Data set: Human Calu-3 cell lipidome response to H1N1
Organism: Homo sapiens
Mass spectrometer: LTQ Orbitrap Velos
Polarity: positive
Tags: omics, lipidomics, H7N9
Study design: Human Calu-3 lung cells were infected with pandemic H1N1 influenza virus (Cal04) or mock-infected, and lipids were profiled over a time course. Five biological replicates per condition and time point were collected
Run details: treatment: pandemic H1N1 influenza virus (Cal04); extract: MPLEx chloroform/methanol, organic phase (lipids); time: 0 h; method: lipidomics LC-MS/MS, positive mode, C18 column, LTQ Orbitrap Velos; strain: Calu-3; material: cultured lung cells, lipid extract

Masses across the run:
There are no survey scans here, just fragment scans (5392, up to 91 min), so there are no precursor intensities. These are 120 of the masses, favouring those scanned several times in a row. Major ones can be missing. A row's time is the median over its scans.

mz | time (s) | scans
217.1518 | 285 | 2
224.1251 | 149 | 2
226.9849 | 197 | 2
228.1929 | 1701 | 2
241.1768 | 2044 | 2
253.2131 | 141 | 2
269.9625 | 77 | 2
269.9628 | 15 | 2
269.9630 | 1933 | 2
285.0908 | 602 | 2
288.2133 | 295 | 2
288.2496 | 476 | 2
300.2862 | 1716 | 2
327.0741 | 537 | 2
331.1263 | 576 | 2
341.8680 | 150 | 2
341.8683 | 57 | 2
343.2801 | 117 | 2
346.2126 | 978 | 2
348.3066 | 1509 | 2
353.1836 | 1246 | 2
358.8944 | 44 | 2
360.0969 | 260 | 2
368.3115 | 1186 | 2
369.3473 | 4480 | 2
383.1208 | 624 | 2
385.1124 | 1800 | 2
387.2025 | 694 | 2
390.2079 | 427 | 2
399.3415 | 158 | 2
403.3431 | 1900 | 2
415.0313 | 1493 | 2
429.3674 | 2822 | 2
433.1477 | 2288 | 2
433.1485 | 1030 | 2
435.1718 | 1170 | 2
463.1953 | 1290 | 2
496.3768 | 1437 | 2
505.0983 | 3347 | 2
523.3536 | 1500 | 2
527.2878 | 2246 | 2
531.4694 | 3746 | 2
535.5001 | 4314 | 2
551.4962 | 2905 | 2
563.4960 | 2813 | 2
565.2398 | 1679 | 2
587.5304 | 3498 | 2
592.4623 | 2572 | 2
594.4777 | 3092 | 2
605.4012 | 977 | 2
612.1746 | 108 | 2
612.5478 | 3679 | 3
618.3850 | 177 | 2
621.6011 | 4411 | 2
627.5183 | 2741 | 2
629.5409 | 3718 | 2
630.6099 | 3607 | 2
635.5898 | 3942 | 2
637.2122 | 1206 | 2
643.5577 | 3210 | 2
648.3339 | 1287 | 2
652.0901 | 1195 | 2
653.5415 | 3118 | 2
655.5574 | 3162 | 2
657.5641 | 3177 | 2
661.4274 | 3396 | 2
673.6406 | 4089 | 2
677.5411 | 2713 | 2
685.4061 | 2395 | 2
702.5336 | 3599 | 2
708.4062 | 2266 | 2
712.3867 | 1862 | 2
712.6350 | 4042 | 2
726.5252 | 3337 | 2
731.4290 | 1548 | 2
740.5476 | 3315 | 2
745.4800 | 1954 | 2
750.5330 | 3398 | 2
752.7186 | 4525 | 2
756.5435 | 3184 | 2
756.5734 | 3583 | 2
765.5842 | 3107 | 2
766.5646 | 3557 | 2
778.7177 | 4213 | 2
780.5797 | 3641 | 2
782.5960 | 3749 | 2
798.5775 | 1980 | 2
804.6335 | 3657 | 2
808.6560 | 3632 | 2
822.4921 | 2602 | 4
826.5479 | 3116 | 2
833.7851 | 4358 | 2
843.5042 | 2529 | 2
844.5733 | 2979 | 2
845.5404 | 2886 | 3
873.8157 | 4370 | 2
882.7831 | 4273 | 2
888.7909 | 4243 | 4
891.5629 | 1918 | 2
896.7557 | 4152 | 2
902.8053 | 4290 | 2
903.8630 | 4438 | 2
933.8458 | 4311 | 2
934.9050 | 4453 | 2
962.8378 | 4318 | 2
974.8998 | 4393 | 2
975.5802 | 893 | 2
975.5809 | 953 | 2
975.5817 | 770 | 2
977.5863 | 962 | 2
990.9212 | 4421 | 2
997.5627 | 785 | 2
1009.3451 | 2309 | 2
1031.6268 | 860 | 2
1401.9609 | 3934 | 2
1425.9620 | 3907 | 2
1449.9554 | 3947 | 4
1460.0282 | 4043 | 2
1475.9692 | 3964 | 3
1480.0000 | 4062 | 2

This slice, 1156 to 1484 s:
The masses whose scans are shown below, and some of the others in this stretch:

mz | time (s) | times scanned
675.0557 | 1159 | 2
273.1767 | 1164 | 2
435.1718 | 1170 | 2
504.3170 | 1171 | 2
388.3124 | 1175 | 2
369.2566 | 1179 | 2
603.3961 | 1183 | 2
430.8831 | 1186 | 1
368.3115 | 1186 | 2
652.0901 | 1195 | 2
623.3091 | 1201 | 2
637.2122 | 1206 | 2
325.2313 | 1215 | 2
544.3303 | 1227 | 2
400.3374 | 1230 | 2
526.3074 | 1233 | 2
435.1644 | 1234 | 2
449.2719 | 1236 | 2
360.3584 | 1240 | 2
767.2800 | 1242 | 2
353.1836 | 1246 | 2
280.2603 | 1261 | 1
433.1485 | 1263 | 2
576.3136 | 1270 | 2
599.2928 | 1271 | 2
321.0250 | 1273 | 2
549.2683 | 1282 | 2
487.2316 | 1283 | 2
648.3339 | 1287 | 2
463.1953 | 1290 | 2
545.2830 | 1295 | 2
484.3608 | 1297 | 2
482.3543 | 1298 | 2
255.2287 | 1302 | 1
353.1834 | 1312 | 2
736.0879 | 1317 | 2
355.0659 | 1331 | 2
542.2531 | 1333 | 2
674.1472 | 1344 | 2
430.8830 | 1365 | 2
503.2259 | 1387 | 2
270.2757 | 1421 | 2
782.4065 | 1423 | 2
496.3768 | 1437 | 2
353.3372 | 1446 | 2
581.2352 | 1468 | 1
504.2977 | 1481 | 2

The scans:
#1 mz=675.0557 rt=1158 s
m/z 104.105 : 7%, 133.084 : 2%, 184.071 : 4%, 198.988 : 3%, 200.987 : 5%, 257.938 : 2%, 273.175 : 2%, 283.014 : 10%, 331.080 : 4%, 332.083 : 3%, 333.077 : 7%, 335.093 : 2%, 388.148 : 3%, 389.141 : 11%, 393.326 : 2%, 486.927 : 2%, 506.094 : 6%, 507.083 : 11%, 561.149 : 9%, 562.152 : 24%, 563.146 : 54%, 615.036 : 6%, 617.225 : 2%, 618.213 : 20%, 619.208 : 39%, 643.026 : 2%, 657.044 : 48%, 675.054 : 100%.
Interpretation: Losses from the precursor: H2O to 657.044, C2H4O2 to 615.036.

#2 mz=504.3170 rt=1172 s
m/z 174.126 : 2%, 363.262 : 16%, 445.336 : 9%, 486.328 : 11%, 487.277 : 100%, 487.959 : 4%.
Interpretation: Ranked ion formulas (unconfirmed): C26H50NO4S2+, score 0.44; C25H46NO9+, score 0.18.

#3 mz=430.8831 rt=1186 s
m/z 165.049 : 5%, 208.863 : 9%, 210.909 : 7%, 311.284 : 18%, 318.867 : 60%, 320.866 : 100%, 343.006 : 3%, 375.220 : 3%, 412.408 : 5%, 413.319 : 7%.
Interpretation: Reads as inorganic or metal-containing ion. This scan alone may not settle the call. Confidence 0.73.

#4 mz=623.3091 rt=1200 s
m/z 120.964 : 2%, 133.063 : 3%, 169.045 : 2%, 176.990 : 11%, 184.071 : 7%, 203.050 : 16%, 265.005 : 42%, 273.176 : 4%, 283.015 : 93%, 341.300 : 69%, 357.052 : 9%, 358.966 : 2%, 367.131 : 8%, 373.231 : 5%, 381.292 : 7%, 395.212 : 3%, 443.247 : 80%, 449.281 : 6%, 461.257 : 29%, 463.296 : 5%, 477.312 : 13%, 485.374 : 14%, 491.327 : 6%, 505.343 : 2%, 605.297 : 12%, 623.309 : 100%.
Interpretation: Losses from the precursor: H2O to 605.297, C6H10O5 to 461.257, C6H12O6 to 443.247.

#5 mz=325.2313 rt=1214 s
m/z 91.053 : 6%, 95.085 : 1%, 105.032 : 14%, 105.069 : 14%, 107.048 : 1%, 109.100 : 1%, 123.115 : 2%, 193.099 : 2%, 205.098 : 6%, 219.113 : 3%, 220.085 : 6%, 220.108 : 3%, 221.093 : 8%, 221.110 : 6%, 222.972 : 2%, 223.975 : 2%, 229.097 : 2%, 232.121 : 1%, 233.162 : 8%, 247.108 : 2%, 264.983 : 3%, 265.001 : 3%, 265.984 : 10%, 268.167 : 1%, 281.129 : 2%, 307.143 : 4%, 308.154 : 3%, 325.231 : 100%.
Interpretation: Low-mass fragments fit 95.085 C7H11+.

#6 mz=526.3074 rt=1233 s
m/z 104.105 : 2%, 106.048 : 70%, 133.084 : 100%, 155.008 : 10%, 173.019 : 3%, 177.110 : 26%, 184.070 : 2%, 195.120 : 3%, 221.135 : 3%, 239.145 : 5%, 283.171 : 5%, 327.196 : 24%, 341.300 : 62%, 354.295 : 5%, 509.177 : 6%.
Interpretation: Best ion formula, uncertain: C33H40N3O3+. This scan alone may not settle the call.

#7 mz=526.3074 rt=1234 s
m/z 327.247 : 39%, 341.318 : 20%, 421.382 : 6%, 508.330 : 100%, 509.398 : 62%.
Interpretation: Best ion formula, uncertain: C33H40N3O3+. This scan alone may not settle the call. Much of the strong signal is not assigned to this ion.

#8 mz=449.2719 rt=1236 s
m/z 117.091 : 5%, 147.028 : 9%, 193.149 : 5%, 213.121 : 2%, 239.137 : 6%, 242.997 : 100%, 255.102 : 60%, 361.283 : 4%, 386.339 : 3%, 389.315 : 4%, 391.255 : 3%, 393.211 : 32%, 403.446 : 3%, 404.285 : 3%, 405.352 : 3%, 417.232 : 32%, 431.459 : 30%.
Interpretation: Losses from the precursor: C4H8 to 393.211. Low-mass fragments fit 117.091 C6H13O2+.

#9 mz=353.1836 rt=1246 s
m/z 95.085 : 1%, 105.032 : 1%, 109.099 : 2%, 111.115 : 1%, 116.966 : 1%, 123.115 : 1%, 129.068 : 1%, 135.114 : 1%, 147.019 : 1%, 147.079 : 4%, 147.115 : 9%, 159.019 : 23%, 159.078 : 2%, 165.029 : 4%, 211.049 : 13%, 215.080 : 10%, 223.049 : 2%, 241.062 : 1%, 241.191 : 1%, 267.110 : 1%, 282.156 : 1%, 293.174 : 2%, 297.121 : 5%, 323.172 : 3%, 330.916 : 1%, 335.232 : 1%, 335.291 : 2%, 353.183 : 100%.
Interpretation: Losses from the precursor: CH2O to 323.172, C4H8 to 297.121.

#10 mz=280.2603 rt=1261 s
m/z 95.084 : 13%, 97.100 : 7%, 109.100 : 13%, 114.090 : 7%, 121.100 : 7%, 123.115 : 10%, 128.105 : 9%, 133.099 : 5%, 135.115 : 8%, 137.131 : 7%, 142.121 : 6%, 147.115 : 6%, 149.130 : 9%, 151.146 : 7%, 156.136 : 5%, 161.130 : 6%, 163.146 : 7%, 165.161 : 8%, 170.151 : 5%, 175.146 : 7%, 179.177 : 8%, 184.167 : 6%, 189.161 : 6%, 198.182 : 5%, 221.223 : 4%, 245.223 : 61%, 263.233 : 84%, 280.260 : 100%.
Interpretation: Losses from the precursor: NH3 to 263.233, H2O + NH3 to 245.223.

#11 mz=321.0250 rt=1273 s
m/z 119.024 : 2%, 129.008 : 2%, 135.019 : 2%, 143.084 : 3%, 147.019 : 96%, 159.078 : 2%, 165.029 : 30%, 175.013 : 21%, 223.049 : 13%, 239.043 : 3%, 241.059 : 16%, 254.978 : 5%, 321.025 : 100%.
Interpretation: Losses from the precursor: HPO3 to 241.059, H3PO4 to 223.049.

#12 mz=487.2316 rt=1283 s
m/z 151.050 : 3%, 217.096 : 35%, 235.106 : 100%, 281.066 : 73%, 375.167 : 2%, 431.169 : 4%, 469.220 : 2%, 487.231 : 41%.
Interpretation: Ranked ion formulas (unconfirmed): C26H32N4NaO4+, score 0.10.

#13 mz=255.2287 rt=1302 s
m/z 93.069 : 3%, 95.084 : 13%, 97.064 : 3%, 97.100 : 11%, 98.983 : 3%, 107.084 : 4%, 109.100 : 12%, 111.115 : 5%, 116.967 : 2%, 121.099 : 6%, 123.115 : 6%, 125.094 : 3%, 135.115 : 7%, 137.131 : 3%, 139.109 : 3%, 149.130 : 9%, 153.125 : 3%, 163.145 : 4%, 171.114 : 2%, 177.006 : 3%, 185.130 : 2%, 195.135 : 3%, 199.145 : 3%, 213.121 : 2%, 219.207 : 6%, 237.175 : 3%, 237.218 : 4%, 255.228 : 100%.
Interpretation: Losses from the precursor: H2O to 237.218, 2 H2O to 219.207.

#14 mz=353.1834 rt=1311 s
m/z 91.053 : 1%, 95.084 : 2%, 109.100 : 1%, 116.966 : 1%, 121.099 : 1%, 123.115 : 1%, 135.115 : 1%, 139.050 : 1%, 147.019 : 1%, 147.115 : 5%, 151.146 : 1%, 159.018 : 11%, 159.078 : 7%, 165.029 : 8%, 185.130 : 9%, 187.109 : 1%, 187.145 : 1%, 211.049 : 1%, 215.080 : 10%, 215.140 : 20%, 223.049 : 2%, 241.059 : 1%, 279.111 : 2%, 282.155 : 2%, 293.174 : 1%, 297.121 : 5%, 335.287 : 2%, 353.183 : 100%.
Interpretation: Best ion formula, uncertain: C19H26N2NaO3+. Confidence 0.55.
Fragment ions: 139.050: C6H7N2O2+ | 159.078: C9H12NaO+ | 165.029: C7H5N2O3+ | 187.145: C9H19N2O2+ | 211.049: C10H8N2NaO2+ | 215.080: C10H12N2NaO2+ | 223.049: C11H8N2NaO2+ | 279.111: C15H16N2NaO2+ loss of C4H10O | 297.121: C15H18N2NaO3+ loss of C4H8 | 353.183: C19H26N2NaO3+ precursor
Chance of each structure for C19H26N2O3 [M+Na]+: Isoxaprolol, Cc1cc(C=Cc2ccccc2OCC(O)CNC(C)(C)C)on1 32% | COc1cccc2c1ccn2CCC(=O)NC1CCOC(C)(C)C1 5% | not listed 63%

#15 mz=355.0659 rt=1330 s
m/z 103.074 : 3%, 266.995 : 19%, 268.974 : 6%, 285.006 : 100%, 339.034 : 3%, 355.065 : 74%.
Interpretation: Reads as siloxane background ion. Confidence 0.95.

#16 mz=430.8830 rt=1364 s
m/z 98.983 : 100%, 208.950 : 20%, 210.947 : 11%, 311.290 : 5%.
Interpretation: Reads as inorganic or metal-containing ion. Confidence 0.80.

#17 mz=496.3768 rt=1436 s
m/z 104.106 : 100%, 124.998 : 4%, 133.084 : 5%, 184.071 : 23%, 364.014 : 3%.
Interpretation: Best ion formula, uncertain: C25H55NO6P+. This scan alone may not settle the call.

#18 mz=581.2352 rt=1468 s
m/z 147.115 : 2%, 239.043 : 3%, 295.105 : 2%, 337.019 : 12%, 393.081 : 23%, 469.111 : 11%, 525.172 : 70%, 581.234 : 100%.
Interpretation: Losses from the precursor: C4H8 to 525.172. Ranked ion formulas (unconfirmed): C27H37N2O12+, score 0.14.

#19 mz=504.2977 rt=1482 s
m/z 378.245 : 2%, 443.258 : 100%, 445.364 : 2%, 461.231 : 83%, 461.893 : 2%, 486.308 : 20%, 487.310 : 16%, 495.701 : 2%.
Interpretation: Tentatively Filibuvir, CCc1cc(CCC2(C3CCCC3)CC(O)=C(Cc3nc4nc(C)cc(C)n4n3)C(=O)O2)cc(CC)n1 (C29H37N5O3, [M+H]+). Much of the strong signal is not assigned to this ion.

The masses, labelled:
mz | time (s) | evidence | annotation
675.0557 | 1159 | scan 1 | not assigned
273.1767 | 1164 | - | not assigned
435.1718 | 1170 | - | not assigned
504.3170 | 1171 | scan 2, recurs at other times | not assigned (perhaps background, or a peak's tail)
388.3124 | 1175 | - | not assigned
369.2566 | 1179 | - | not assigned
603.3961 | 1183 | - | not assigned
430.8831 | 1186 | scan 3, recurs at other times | probably an inorganic or metal-containing ion (perhaps background, or a peak's tail)
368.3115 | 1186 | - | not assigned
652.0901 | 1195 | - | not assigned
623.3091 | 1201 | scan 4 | not assigned
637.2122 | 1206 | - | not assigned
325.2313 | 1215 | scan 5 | not assigned
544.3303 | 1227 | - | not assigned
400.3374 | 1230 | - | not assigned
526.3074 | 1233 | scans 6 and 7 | tentatively C33H40N3O3+
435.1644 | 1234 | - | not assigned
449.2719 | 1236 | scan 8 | not assigned
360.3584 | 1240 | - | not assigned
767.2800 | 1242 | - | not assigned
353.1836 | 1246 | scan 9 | not assigned
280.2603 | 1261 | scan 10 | not assigned
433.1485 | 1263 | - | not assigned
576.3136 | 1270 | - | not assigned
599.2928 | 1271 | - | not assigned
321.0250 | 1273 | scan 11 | not assigned
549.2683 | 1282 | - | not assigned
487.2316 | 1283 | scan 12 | not assigned
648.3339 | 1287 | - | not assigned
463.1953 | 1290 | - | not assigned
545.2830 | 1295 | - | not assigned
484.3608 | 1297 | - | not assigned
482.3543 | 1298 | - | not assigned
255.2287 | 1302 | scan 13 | not assigned
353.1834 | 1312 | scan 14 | tentatively C19H26N2NaO3+
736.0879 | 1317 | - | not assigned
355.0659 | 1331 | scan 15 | probably a siloxane background ion
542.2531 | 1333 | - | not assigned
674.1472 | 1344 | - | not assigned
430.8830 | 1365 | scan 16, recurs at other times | probably an inorganic or metal-containing ion (perhaps background, or a peak's tail)
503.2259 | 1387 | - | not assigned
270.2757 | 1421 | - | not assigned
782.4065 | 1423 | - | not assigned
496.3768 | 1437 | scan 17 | tentatively C25H55NO6P+
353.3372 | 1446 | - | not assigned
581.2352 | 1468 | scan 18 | not assigned
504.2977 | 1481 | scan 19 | tentatively Filibuvir, C29H37N5O3 [M+H]+ (the spectrum may be mixed)